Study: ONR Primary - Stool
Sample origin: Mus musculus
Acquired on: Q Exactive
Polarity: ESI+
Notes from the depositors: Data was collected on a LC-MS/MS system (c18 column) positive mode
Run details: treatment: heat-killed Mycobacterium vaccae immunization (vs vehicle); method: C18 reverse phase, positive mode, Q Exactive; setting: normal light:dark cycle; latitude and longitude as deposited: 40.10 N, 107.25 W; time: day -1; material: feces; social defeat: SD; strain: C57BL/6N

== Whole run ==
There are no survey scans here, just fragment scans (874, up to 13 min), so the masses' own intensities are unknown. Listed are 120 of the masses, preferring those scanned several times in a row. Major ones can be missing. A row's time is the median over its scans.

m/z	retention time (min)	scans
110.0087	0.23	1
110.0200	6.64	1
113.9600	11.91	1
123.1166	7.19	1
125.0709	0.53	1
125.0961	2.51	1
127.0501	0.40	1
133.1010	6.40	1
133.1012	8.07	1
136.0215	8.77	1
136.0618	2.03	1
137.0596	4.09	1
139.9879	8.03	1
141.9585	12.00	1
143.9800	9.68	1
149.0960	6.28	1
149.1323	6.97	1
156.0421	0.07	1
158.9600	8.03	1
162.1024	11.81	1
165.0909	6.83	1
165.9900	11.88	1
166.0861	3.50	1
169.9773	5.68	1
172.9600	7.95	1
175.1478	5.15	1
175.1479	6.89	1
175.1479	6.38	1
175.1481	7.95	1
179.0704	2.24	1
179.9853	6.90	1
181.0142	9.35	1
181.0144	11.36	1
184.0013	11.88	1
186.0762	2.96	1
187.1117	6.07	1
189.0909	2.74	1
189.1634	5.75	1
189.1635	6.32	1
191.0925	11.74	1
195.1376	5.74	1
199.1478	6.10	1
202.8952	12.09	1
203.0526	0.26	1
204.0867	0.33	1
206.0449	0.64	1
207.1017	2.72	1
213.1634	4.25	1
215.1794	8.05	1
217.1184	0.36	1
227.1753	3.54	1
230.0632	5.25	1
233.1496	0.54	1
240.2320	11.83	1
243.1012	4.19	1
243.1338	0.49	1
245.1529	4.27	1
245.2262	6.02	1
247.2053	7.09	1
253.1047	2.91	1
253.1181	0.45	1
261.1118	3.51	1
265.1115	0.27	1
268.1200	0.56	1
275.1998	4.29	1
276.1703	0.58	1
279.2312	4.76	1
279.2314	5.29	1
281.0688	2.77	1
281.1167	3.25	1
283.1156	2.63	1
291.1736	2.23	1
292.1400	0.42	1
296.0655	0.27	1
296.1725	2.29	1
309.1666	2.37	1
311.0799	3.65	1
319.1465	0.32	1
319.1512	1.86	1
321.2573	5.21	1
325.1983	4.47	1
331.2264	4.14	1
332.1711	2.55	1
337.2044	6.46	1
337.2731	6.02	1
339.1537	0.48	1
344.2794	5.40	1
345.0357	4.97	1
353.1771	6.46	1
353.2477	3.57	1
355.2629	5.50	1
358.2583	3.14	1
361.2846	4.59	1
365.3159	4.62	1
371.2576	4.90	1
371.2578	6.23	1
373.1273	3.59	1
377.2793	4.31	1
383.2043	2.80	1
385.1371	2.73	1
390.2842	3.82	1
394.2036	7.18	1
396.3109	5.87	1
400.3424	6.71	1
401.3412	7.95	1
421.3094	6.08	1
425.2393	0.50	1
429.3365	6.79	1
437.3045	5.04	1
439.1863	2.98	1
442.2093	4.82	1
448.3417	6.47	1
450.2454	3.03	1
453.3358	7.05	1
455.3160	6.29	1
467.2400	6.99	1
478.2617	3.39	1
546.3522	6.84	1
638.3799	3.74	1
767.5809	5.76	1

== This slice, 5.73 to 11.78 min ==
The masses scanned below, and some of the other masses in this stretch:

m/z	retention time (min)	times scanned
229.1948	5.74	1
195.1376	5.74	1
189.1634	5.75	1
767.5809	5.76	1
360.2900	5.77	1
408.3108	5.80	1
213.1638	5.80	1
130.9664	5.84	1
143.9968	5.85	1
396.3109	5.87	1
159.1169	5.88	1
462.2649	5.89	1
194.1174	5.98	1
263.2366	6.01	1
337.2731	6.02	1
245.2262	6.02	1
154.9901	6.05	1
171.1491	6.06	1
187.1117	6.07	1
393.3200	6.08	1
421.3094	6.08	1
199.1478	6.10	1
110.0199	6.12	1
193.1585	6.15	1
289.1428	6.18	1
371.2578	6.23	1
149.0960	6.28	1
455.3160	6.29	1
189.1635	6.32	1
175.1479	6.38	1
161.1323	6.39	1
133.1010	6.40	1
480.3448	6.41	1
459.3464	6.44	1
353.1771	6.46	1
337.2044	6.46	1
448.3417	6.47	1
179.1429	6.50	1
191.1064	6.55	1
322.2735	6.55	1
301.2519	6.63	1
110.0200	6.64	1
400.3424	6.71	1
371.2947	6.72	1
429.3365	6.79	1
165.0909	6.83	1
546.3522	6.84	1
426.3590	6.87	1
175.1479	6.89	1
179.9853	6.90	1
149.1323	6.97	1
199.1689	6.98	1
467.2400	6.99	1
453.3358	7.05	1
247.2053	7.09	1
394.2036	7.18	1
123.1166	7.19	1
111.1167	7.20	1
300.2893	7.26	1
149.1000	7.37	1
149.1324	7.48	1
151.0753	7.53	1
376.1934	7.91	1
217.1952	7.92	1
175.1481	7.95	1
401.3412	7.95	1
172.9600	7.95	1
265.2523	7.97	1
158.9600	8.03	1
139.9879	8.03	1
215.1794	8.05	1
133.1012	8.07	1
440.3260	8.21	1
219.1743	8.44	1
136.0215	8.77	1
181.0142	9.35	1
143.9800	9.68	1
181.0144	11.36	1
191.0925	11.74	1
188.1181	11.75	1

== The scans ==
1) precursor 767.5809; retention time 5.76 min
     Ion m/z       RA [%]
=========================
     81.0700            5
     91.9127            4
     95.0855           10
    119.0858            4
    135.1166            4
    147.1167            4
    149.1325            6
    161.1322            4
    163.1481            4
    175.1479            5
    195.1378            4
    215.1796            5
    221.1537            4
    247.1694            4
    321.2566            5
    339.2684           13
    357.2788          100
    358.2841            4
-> [M+H]+ of C48H78O7; a weak lead is CC(CCC(=O)OC1CCC2(C)C(CCC3C2CC(O)C2(C)C(C(C)CCC(=O)O)CCC32)C1)C1CCC2C3CCC4CC(O)CCC4(C)C3CC(O)C12C or something close to it. Likely class: Steroids and steroid derivatives.

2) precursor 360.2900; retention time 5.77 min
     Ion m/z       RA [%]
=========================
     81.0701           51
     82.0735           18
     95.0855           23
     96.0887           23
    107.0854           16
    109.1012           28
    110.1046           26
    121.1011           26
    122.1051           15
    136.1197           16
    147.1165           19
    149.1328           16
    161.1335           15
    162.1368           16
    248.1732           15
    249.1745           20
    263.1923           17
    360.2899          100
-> Candidate ion formulas, none certain: C23H38NO2+, score 0.58. Top candidate: [M+H]+ of C23H37NO2. If C23H38NO2+: fragment formulas: 121.1011 C9H13+, 109.1012 C8H13+, 95.0855 C7H11+, 81.0701 C6H9+.

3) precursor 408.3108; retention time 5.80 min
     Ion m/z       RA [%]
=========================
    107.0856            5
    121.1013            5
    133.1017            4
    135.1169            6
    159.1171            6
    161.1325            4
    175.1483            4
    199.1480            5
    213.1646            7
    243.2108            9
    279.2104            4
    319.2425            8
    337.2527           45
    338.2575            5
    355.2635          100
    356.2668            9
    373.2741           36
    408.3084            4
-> Neutral losses: H2O + NH3 to 373.2741. Fragment formulas: 373.2741 C24H37O3+, 355.2635 C24H35O2+, 337.2527 C24H33O+, 319.2425 C24H31+, 243.2108 C18H27+, 213.1646 C16H21+. [M+NH4]+ of C24H38O4; a weak lead is 7alpha-hydroxy-3-oxo-5beta-cholan-24-oate, CC(CCC(=O)O)C1CCC2C3C(O)CC4CC(=O)CCC4(C)C3CCC12C or something close to it. Likely class: Steroids and steroid derivatives.

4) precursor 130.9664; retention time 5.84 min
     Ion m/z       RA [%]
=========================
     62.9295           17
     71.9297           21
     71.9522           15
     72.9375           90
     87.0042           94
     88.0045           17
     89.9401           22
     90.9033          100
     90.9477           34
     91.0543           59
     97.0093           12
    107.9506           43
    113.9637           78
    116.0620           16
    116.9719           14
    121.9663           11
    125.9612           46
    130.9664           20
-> Likely inorganic or metal-containing ion.

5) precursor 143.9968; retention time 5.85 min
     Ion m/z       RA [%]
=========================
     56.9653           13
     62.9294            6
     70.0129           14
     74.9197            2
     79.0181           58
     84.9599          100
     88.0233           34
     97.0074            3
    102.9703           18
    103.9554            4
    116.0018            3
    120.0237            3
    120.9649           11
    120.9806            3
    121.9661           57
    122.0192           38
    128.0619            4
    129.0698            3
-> Likely inorganic or metal-containing ion. This scan alone may not settle the call.

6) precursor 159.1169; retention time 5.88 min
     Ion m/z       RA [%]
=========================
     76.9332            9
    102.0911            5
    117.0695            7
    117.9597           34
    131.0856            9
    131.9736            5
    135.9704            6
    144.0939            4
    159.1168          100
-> Neutral losses: C2H4 to 131.0856, C3H6 to 117.0695. Tentative composition C12H15+. This scan alone may not settle the call.

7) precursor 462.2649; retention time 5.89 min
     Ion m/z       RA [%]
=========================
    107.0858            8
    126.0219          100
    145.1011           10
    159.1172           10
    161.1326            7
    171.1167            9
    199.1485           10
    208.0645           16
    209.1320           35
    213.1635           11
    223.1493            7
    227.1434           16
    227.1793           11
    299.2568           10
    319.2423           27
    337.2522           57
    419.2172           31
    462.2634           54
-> Low-mass fragments fit 171.1167 C13H15+, 161.1326 C12H17+, 159.1172 C12H15+, 145.1011 C11H13+, 107.0858 C8H11+. Candidate ion formulas, none certain: C26H40NO4S+, score 0.10.

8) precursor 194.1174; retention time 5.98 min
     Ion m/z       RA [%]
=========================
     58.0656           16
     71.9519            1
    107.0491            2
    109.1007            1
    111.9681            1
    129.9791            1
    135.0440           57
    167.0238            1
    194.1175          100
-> Neutral losses: C3H9N to 135.0440. [M]+ of C11H16NO2; best candidate, uncertain: (4-carboxyphenyl)methyl-trimethylazanium, C[N+](C)(C)Cc1ccc(C(=O)O)cc1.
Ranked candidates for C11H16NO2 [M]+:
0.58 (4-carboxyphenyl)methyl-trimethylazanium, C[N+](C)(C)Cc1ccc(C(=O)O)cc1
0.06 (3-carboxyphenyl)methyl-trimethylazanium, C[N+](C)(C)Cc1cccc(C(=O)O)c1
0.36 not listed

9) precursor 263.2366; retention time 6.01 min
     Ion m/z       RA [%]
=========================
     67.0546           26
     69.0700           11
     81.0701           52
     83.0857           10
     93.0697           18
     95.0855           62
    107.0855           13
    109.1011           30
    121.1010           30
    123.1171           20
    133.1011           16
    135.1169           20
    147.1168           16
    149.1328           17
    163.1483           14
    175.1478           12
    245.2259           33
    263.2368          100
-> Neutral losses: H2O to 245.2259. Fragment formulas: 245.2259 C18H29+, 121.1010 C9H13+, 109.1011 C8H13+, 95.0855 C7H11+, 81.0701 C6H9+, 67.0546 C5H7+. Ion formula C18H31O+; adduct and structure open. Likely class: Fatty Acyls.

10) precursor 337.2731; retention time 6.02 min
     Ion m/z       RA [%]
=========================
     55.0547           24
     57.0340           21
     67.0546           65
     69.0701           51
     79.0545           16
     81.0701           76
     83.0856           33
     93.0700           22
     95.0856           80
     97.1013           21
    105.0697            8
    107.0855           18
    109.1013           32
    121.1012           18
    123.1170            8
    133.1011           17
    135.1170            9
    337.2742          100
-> Assigned ions: 109.1013 C8H13+, 95.0856 C7H11+, 83.0856 C6H11+, 81.0701 C6H9+, 69.0701 C5H9+, 67.0546 C5H7+. Ion formula C21H37O3+; adduct and structure open.

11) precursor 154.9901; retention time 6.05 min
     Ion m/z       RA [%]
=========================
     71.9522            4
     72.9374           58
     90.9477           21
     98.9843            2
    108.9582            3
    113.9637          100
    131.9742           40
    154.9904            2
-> Likely inorganic or metal-containing ion.

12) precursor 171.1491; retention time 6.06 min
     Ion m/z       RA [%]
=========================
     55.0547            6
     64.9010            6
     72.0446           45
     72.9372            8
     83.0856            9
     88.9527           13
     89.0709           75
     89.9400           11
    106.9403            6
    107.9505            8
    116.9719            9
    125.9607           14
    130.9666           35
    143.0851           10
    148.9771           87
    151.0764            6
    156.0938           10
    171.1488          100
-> Tentative composition C9H19N2O+.

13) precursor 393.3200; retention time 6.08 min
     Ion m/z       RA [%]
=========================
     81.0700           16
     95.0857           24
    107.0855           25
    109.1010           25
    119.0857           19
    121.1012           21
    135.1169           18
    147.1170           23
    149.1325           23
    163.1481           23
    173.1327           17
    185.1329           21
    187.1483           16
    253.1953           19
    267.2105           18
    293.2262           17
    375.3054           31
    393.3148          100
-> Low-mass fragments fit 163.1481 C12H19+, 147.1170 C11H15+, 109.1010 C8H13+, 107.0855 C8H11+, 95.0857 C7H11+.

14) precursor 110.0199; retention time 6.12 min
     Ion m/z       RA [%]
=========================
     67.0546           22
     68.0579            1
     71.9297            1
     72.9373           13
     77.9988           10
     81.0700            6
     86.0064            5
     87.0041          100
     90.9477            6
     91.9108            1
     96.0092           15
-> Unknown.

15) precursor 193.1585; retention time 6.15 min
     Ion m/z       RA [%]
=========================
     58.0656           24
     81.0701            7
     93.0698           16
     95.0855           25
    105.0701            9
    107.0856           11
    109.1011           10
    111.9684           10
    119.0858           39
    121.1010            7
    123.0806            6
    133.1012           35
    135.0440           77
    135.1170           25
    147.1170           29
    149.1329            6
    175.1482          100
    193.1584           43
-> Neutral losses: H2O to 175.1482, C2H6O to 147.1170. Assigned product ions: 175.1482 C13H19+, 133.1012 C10H13+, 119.0858 C9H11+. Likely formula C13H20O ([M+H]+, ion C13H21O+).

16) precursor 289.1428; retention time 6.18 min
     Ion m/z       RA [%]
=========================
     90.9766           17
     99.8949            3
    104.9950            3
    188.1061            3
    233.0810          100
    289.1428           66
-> Ion formula C17H21O4+; adduct and structure open.
Ranked candidates for C17H20O4 [M+H]+:
0.11 2,6-dimethoxy-5-methyl-3-(3-methylbut-2-enyl)chromen-4-one, COc1ccc2oc(OC)c(CC=C(C)C)c(=O)c2c1C
0.07 CCCc1cc(=O)oc2cc(O)c3c(c12)OC(C)(C)CC3
0.06 CCc1cc(=O)oc2c3c(cc(OC)c12)OC(C)(C)CC3
0.76 not listed

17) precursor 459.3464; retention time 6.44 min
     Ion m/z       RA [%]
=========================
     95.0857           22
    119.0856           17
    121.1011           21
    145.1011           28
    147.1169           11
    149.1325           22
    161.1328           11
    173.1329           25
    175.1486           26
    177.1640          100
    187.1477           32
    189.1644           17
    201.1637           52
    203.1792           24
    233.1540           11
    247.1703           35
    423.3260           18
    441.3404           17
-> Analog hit: ilexgeninA | CC1CCC2(C(=O)O)CCC3(C)C(=CCC4C5(C)CCC(O)C(C)(C(=O)O)C5CCC43C)C2C1(C)O | [M+H]+ | delta -43.9898 | -CO2. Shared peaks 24, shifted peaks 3. That gives C29H46O4 ([M+H]+). Treat the relationship as a lead only.

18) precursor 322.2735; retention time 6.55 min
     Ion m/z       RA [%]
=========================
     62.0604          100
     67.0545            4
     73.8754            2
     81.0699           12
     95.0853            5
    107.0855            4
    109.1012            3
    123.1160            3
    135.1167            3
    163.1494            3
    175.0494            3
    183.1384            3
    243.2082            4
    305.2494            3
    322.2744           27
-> Likely formula C20H35NO2 ([M+H]+, ion C20H36NO2+). Likely class: Organonitrogen compounds.

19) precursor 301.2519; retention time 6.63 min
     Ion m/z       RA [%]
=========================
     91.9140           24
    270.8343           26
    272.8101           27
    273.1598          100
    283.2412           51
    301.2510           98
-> Neutral losses: H2O to 283.2412. Tentative composition C21H33O+.

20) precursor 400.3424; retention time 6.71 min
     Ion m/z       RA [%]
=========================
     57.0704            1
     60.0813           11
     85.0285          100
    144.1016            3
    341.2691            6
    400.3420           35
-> Ion formula C23H46NO4+; adduct and structure open. Likely class: Fatty Acyls.

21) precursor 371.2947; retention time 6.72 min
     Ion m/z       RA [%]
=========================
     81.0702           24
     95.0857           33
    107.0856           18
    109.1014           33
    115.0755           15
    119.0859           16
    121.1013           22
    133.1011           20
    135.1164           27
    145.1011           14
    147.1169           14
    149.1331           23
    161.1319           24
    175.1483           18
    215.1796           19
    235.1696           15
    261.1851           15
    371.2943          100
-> Fragments: 161.1319 C12H17+, 149.1331 C11H17+, 135.1164 C10H15+, 109.1014 C8H13+, 95.0857 C7H11+, 81.0702 C6H9+. Ion formula C25H39O2+; adduct and structure open. Likely class: Steroids and steroid derivatives.

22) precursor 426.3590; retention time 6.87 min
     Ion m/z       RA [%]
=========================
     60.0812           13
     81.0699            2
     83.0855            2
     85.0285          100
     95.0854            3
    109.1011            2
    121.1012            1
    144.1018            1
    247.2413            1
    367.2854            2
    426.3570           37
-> Assigned product ions: 85.0285 C4H5O2+, 60.0812 C3H10N+. Fragments are those of a acylcarnitine. Mass fits CAR 18:1, C25H47NO4, as [M+H]+. The chain is known only by its carbons and double bonds.

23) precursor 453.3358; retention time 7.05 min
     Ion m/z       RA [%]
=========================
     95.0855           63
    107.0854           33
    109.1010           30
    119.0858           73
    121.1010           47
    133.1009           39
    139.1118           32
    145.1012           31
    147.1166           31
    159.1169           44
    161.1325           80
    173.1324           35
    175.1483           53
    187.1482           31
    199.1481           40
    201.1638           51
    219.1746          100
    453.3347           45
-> Precursor ion composition C30H45O3+; no structure assigned.

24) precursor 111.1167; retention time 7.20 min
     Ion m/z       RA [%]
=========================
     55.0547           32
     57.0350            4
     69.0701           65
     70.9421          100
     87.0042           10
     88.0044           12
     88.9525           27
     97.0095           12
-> Neutral losses: C3H6 to 69.0701, C4H8 to 55.0547. Ion formula C8H15+; adduct and structure open.

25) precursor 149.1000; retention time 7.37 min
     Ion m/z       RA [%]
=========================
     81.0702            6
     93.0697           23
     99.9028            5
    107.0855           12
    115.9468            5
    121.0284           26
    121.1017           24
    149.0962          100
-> No confident match or formula.

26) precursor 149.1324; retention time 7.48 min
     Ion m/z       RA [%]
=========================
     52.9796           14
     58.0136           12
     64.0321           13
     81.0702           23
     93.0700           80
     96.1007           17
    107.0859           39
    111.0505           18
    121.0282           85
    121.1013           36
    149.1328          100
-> Neutral losses: C2H4 to 121.1013, C3H6 to 107.0859, C4H8 to 93.0700, C5H8 to 81.0702. Ion formula C11H17+; adduct and structure open.

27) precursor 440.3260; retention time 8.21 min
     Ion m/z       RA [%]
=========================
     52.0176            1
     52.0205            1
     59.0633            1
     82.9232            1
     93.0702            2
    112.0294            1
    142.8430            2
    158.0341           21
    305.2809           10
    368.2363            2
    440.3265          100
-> Low-mass fragments fit 93.0702 C7H9+, 52.0176 C3H2N+.

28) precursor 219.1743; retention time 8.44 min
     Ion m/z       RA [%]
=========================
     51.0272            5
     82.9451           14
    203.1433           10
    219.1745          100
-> Tentative composition C15H23O+.

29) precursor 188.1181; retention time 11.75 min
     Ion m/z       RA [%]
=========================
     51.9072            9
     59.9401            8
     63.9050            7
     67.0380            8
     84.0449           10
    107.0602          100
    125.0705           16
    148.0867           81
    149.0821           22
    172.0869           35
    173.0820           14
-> Tentative composition C11H14N3+. This spectrum alone may not be enough to confirm it.

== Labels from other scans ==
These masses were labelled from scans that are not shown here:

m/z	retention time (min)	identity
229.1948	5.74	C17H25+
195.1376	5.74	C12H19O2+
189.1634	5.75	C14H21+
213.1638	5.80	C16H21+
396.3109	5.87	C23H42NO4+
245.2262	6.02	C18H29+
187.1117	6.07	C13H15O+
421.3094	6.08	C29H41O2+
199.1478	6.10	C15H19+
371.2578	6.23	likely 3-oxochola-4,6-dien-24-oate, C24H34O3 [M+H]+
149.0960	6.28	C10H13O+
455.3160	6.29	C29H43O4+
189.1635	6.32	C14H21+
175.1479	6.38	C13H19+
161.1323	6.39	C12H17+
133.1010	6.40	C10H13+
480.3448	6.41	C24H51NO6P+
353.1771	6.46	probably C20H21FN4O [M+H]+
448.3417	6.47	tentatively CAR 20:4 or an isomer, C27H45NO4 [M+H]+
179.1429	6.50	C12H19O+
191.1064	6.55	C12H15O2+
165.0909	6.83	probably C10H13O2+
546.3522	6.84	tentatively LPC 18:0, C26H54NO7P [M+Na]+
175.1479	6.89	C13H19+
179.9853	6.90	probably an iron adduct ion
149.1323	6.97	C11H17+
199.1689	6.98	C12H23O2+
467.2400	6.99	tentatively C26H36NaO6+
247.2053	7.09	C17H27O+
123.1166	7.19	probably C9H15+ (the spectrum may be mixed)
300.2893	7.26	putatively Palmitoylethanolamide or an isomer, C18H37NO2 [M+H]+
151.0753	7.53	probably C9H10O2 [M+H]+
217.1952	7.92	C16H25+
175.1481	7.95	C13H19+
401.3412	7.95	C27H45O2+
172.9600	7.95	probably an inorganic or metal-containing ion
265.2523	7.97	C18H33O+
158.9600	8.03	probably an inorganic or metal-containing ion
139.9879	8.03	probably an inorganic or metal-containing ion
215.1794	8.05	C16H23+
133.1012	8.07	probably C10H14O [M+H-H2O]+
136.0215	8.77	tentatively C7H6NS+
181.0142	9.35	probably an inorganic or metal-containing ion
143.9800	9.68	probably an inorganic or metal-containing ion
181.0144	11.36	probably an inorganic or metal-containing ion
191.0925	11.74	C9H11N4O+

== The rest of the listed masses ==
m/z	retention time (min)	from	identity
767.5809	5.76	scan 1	tentatively CC(CCC(=O)OC1CCC2(C)C(CCC3C2CC(O)C2(C)C(C(C)CCC(=O)O)CCC32)C1)C1CCC2C3CCC4CC(O)CCC4(C)C3CC(O)C12C or an isomer, C48H78O7 [M+H]+
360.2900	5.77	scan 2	unassigned
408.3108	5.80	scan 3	tentatively 7alpha-hydroxy-3-oxo-5beta-cholan-24-oate or an isomer, C24H38O4 [M+NH4]+
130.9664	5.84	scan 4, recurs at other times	probably an inorganic or metal-containing ion (perhaps background, or a peak's tail)
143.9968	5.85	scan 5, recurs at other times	probably an inorganic or metal-containing ion (perhaps background, or a peak's tail)
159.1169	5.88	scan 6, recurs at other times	tentatively C12H15+ (perhaps background, or a peak's tail)
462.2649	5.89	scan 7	unassigned
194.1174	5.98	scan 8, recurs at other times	tentatively (4-carboxyphenyl)methyl-trimethylazanium, C11H16NO2 [M]+, usually a lab contaminant (perhaps background, or a peak's tail)
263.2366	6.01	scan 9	C18H31O+
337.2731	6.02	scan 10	C21H37O3+
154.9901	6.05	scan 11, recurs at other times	probably an inorganic or metal-containing ion (perhaps background, or a peak's tail)
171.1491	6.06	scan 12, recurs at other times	tentatively C9H19N2O+ (perhaps background, or a peak's tail)
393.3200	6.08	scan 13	unassigned
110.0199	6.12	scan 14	unassigned
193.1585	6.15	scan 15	probably C13H20O [M+H]+
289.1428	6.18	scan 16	C17H21O4+
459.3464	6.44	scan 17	probably C29H46O4 [M+H]+
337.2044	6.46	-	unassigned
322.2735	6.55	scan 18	probably C20H35NO2 [M+H]+
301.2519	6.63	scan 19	tentatively C21H33O+
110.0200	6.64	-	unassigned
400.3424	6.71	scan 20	C23H46NO4+
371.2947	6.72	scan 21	C25H39O2+
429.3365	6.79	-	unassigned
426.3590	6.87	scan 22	CAR 18:1, C25H47NO4 [M+H]+
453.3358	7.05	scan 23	C30H45O3+
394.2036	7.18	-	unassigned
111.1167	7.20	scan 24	probably C8H15+
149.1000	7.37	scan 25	unassigned
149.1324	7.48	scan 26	C11H17+
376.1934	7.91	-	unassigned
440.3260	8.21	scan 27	unassigned
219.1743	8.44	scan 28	tentatively C15H23O+
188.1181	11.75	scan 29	tentatively C11H14N3+